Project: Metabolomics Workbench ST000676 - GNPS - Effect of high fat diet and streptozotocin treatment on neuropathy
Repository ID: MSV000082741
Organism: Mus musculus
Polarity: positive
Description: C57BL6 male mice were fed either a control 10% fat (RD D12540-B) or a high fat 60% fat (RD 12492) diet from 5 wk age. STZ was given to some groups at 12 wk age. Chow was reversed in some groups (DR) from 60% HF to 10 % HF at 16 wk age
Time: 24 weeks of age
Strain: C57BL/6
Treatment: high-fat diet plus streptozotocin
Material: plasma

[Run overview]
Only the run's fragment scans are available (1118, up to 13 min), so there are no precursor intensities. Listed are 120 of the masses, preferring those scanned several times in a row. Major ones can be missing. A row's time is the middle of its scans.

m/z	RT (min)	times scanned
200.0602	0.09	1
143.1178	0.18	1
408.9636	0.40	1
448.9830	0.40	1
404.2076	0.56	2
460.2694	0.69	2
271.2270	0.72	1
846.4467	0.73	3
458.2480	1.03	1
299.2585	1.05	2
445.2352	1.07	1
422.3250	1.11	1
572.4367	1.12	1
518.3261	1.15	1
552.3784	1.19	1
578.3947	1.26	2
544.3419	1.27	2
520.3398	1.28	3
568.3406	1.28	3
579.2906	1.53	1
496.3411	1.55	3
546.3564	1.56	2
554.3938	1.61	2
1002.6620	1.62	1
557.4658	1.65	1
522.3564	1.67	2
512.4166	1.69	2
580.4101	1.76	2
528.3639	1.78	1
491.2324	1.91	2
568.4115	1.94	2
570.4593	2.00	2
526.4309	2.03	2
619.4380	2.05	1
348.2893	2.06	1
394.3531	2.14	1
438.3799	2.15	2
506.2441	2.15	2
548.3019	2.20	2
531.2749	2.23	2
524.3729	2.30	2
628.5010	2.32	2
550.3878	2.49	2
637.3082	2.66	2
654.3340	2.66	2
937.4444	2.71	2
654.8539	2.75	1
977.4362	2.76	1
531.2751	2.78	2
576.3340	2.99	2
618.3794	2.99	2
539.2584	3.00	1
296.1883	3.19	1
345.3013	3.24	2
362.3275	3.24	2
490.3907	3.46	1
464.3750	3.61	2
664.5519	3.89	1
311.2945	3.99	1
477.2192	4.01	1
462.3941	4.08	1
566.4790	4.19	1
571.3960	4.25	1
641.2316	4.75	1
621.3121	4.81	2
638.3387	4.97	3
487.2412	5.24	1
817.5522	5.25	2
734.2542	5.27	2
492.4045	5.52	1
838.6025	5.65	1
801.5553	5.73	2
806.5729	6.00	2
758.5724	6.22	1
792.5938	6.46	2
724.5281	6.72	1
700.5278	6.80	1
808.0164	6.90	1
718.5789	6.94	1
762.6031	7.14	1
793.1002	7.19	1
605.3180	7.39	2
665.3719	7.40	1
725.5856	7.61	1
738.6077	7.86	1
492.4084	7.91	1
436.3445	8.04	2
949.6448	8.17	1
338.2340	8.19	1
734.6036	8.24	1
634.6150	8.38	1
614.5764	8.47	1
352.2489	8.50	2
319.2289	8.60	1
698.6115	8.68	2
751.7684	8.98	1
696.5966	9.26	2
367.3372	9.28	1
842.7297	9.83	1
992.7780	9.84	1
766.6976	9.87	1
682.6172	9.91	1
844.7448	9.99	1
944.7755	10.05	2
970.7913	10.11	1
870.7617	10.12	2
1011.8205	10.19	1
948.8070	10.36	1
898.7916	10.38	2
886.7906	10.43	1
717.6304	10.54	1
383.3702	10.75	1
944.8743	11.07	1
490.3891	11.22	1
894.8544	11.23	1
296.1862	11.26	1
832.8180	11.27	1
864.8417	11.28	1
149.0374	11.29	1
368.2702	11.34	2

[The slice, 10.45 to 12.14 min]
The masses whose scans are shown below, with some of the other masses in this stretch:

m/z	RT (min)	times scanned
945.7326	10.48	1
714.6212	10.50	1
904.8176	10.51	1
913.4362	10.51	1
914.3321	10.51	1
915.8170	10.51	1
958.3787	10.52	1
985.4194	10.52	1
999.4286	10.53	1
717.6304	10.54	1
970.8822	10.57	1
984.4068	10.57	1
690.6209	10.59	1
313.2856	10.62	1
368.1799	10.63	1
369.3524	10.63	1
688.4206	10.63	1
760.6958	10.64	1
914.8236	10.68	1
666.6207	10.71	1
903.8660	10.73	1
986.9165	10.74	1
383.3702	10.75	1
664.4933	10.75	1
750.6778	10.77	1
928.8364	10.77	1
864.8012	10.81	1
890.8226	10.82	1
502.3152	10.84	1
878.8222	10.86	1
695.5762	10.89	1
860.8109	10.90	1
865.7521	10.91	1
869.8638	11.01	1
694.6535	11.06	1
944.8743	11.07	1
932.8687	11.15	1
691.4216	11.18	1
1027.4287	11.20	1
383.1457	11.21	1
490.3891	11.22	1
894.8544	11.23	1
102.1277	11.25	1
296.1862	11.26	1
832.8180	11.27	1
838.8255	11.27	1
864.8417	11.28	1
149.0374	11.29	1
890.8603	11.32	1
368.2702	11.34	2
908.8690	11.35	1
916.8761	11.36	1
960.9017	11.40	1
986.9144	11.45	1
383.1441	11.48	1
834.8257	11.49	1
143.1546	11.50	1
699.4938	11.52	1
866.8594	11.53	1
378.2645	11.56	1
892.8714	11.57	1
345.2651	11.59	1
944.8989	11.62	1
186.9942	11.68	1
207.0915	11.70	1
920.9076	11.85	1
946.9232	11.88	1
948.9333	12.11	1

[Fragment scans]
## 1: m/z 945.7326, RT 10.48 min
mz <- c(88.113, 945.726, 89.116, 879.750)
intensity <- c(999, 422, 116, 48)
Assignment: Best ion formula, uncertain: C59H102KO6+. This ion alone may not settle the call.

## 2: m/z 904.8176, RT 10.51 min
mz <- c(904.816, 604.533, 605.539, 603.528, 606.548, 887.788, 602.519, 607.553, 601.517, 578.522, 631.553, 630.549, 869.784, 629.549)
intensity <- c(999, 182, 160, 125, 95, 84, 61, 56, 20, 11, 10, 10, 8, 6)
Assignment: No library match. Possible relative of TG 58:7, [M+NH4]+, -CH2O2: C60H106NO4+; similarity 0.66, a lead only. Formula: undetermined. Precursor loses NH3 to 887.788.

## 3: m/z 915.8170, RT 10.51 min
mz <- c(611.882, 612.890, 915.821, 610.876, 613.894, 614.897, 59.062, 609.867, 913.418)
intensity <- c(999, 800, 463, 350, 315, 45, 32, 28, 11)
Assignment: Best ion formula, uncertain: C57H107N2O6+. This ion alone may not settle the call. Some main peaks are unassigned, so the spectrum may be mixed.

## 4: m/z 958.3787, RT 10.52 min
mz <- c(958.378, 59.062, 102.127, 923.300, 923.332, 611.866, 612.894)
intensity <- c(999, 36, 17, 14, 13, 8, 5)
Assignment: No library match. Formula: undetermined. Precursor loses H2O + NH3 to 923.332. By mass alone: 102.127 C6H16N+.

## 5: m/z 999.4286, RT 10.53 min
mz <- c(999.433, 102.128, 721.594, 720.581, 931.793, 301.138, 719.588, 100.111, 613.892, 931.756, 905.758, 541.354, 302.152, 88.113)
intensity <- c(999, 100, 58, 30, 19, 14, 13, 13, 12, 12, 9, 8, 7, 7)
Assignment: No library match. Formula: undetermined. By mass alone: 102.128 C6H16N+, 100.111 C6H14N+.

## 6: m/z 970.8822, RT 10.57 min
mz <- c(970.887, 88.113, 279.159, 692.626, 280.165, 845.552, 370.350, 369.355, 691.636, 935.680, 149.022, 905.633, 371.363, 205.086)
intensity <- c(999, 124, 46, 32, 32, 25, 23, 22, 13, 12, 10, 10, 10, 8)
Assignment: Best ion formula, uncertain: C62H116NO6+. Confidence 0.56.
Fragment ions:
205.086: C12H13O3+
279.159: C16H23O4+
970.887: C62H116NO6+ (precursor)

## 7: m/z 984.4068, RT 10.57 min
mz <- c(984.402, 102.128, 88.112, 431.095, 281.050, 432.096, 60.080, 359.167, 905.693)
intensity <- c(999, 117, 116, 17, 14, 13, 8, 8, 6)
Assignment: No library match. Formula: undetermined. By mass alone: 102.128 C6H16N+, 88.112 C5H14N+, 60.080 C3H10N+.

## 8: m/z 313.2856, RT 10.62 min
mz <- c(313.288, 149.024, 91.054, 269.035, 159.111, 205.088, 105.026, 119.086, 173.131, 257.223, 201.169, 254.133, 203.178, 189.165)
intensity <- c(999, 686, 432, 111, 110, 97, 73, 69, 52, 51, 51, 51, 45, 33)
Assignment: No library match. Formula: undetermined. By mass alone: 91.054 C7H7+. Often a marker: 91.054 (benzyl or tropylium); isomers are possible.

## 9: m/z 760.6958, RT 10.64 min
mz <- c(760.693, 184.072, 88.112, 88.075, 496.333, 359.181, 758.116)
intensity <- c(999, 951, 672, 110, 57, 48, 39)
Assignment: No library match. Formula: undetermined. By mass alone: 88.112 C5H14N+, 88.075 C4H10NO+.

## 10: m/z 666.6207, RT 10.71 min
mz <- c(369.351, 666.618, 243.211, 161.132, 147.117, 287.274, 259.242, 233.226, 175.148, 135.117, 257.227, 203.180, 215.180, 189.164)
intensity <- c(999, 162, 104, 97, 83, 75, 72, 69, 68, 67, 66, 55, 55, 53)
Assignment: cholesteryl ester; CE 18:2; C45H76O2; [M+NH4]+.
Fragment ions:
135.117: C10H15+
147.117: C11H15+
161.132: C12H17+
175.148: C13H19+
189.164: C14H21+
203.180: C15H23+
215.180: C16H23+
233.226: C17H29+
243.211: C18H27+
257.227: C19H29+
259.242: C19H31+
287.274: C21H35+
369.351: C27H45+
666.618: C45H80NO2+ (precursor)

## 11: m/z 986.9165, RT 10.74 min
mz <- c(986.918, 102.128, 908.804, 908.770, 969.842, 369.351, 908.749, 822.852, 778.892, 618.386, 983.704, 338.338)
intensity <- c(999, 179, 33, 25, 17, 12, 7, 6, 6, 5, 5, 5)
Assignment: Best ion formula, uncertain: C63H120NO6+. Confidence 0.72.
Fragment ions:
369.351: C27H45+
986.918: C63H120NO6+ (precursor)

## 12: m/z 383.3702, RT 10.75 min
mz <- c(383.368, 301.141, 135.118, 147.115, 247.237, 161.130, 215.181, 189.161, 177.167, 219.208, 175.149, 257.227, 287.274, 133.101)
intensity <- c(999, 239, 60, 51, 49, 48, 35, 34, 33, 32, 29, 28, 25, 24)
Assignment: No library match. Formula: undetermined. By mass alone: 135.118 C10H15+, 133.101 C10H13+.

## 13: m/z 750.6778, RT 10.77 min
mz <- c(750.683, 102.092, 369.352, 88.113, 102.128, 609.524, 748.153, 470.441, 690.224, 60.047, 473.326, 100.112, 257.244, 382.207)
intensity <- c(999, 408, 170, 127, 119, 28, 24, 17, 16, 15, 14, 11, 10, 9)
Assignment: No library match. Formula candidates: C50H88NO3+, score 0.70. If C50H88NO3+: peaks explained: 609.524 C41H69O3+, 369.352 C27H45+.

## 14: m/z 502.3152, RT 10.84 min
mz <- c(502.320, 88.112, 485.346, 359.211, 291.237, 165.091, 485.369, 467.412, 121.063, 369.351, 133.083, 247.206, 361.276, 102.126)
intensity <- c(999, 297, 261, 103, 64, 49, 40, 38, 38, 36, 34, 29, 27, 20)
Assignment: Best ion formula, uncertain: C29H44NO6+. The call may need more than this one scan.

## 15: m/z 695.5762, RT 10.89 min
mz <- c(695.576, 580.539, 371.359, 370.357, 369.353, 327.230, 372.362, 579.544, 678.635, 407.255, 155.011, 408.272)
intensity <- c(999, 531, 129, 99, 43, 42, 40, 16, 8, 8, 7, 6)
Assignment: Best ion formula, uncertain: C47H76NaO2+.

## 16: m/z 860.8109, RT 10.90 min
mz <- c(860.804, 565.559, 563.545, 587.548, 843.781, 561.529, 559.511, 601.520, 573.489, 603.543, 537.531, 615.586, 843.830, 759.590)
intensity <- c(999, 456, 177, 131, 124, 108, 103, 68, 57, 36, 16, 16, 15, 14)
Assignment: Best ion formula, uncertain: C55H106NO5+. This scan alone may not settle the call. Confidence 0.79.
Fragment ions:
559.511: C37H67O3+
565.559: C37H73O3+
843.781: C55H103O5+ loss of NH3
860.804: C55H106NO5+ (precursor)

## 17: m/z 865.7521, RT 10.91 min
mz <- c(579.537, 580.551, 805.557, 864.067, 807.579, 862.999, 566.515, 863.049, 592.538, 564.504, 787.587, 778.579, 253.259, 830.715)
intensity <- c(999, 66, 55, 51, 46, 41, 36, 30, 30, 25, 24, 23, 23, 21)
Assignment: Best ion formula, uncertain: C53H101O8+. Confidence 0.77.
Fragment ions:
579.537: C37H71O4+

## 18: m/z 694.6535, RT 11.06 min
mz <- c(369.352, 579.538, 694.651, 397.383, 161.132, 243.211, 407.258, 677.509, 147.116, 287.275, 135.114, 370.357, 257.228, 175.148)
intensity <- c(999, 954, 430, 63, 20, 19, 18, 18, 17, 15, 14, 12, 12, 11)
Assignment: Best ion formula, uncertain: C47H84NO2+. Confidence 0.78.
Fragment ions:
369.352: C27H45+
397.383: C29H49+
694.651: C47H84NO2+ (precursor)

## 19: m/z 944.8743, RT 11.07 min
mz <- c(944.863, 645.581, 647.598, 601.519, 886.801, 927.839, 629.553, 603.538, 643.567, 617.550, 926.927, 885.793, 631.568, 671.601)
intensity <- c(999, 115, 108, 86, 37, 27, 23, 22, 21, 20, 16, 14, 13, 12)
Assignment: Likely formula C60H110O6 ([M+NH4]+, ion C60H114NO6+). Confidence 0.97.
Fragment ions:
601.519: C39H69O4+
603.538: C39H71O4+
617.550: C40H73O4+
629.553: C41H73O4+
631.568: C41H75O4+
643.567: C42H75O4+
645.581: C42H77O4+
647.598: C42H79O4+
671.601: C44H79O4+
885.793: C57H105O6+ loss of C3H9N
927.839: C60H111O6+ loss of NH3
944.863: C60H114NO6+ (precursor)

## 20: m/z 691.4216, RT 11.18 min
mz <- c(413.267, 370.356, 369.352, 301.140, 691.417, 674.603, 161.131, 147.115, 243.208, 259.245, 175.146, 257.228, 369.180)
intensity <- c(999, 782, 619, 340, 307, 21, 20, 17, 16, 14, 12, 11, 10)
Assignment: Best ion formula, uncertain: C40H60NaO8+. Confidence 0.68.
Fragment ions:
301.140: C16H22NaO4+
369.352: C27H45+
691.417: C40H60NaO8+ (precursor)

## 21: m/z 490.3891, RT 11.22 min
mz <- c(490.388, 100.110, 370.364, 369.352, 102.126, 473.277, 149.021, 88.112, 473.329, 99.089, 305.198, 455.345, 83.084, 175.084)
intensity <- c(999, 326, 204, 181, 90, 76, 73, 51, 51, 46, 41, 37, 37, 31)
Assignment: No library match. Formula: undetermined. By mass alone: 102.126 C6H16N+, 88.112 C5H14N+.

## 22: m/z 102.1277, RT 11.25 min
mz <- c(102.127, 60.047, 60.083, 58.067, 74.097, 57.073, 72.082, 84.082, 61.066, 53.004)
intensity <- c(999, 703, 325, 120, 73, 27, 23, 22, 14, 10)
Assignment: Likely formula C6H15N ([M+H]+, ion C6H16N+). Some main peaks are unassigned, so the spectrum may be mixed.

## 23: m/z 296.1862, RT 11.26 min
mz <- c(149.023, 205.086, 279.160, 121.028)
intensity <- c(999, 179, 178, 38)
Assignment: Likely Dibutyl phthalate, CCCCOC(=O)c1ccccc1C(=O)OCCCC or a close isomer (C16H22O4, [M+NH4]+). Confidence 0.90.
Possible structures for C16H22O4 [M+NH4]+ (probability):
45% Dibutyl phthalate, CCCCOC(=O)c1ccccc1C(=O)OCCCC
3% Diisobutyl phthalate, CC(C)COC(=O)c1ccccc1C(=O)OCC(C)C
52% none of these
Fragment ions:
149.023: C8H5O3+
279.160: C16H23O4+ loss of NH3

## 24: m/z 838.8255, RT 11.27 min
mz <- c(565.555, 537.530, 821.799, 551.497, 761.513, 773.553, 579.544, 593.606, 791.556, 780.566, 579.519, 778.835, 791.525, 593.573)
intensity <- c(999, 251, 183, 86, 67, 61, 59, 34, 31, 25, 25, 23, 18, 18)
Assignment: Best ion formula, uncertain: C53H108NO5+.
Fragment ions:
565.555: C37H73O3+
821.799: C53H105O5+ loss of NH3

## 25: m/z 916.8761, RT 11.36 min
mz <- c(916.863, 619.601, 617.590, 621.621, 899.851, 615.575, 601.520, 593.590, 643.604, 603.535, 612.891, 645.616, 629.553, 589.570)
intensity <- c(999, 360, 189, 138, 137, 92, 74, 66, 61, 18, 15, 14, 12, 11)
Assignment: Best ion formula, uncertain: C59H114NO5+.
Fragment ions:
593.590: C39H77O3+
603.535: C39H71O4+
615.575: C41H75O3+
617.590: C41H77O3+
619.601: C41H79O3+
621.621: C41H81O3+
643.604: C43H79O3+
916.863: C59H114NO5+ (precursor)

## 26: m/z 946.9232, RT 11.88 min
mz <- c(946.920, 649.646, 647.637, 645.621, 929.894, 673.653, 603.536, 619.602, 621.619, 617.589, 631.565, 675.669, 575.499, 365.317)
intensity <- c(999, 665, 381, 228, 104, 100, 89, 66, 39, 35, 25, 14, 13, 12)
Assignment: Best ion formula, uncertain: C61H120NO5+.
Fragment ions:
617.589: C41H77O3+
619.602: C41H79O3+
621.619: C41H81O3+
645.621: C43H81O3+
647.637: C43H83O3+
649.646: C43H85O3+
673.653: C45H85O3+
929.894: C61H117O5+ loss of NH3
946.920: C61H120NO5+ (precursor)

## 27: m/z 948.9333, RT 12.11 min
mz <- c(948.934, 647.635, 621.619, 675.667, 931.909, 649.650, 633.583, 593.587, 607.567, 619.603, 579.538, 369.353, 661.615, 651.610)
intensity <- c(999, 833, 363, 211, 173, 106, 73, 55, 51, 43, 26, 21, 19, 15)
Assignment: Best ion formula, uncertain: C61H122NO5+.
Fragment ions:
593.587: C39H77O3+
607.567: C39H75O4+
619.603: C41H79O3+
621.619: C41H81O3+
647.635: C43H83O3+
649.650: C43H85O3+
675.667: C45H87O3+
931.909: C61H119O5+ loss of NH3
948.934: C61H122NO5+ (precursor)

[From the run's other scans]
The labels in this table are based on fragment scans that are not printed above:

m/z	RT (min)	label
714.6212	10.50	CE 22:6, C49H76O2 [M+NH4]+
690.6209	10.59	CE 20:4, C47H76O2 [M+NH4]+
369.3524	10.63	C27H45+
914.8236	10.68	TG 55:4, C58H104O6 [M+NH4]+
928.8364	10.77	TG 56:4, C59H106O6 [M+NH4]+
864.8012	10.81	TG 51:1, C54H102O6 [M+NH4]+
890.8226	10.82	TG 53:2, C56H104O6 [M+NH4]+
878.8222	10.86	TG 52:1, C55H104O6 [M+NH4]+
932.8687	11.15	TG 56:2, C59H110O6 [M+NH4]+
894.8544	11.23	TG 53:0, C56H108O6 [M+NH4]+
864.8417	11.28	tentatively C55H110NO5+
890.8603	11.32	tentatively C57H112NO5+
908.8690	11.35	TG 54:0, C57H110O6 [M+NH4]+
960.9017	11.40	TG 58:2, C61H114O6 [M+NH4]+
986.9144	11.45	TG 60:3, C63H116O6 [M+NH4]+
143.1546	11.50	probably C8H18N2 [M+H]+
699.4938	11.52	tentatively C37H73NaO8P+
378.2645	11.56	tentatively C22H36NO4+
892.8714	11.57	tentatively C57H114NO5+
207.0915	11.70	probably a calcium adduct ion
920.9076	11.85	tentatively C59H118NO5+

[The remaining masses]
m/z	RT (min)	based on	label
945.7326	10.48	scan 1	tentatively C59H102KO6+
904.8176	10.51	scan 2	not assigned
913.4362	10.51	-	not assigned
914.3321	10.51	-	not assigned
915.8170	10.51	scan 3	tentatively C57H107N2O6+ (the spectrum may be mixed)
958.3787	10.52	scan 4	not assigned
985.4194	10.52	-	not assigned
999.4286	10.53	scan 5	not assigned
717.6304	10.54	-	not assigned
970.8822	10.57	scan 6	tentatively C62H116NO6+
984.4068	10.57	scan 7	not assigned
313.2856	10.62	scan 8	not assigned
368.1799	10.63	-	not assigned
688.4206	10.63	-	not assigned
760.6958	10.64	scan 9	not assigned
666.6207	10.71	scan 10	CE 18:2, C45H76O2 [M+NH4]+
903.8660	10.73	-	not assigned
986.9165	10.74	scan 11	tentatively C63H120NO6+
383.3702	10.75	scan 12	not assigned
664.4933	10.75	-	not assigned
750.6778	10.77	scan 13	not assigned
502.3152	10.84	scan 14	tentatively C29H44NO6+
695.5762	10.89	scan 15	tentatively C47H76NaO2+
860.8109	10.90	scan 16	tentatively C55H106NO5+
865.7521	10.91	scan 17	tentatively C53H101O8+
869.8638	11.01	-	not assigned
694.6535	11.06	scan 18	tentatively C47H84NO2+
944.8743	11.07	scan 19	probably C60H110O6 [M+NH4]+
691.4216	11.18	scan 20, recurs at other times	tentatively C40H60NaO8+ (perhaps background, or a peak's tail)
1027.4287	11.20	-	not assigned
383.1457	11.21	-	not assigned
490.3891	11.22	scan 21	not assigned
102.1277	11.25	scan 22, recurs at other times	probably C6H15N [M+H]+ (the spectrum may be mixed) (perhaps background, or a peak's tail)
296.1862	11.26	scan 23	likely Dibutyl phthalate or an isomer, C16H22O4 [M+NH4]+, usually a lab contaminant
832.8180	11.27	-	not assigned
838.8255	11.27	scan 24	tentatively C53H108NO5+
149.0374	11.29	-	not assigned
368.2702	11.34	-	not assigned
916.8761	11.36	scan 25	tentatively C59H114NO5+
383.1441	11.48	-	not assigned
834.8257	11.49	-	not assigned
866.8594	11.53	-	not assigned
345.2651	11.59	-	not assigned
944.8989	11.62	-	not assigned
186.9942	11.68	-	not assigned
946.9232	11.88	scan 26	tentatively C61H120NO5+
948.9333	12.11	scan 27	tentatively C61H122NO5+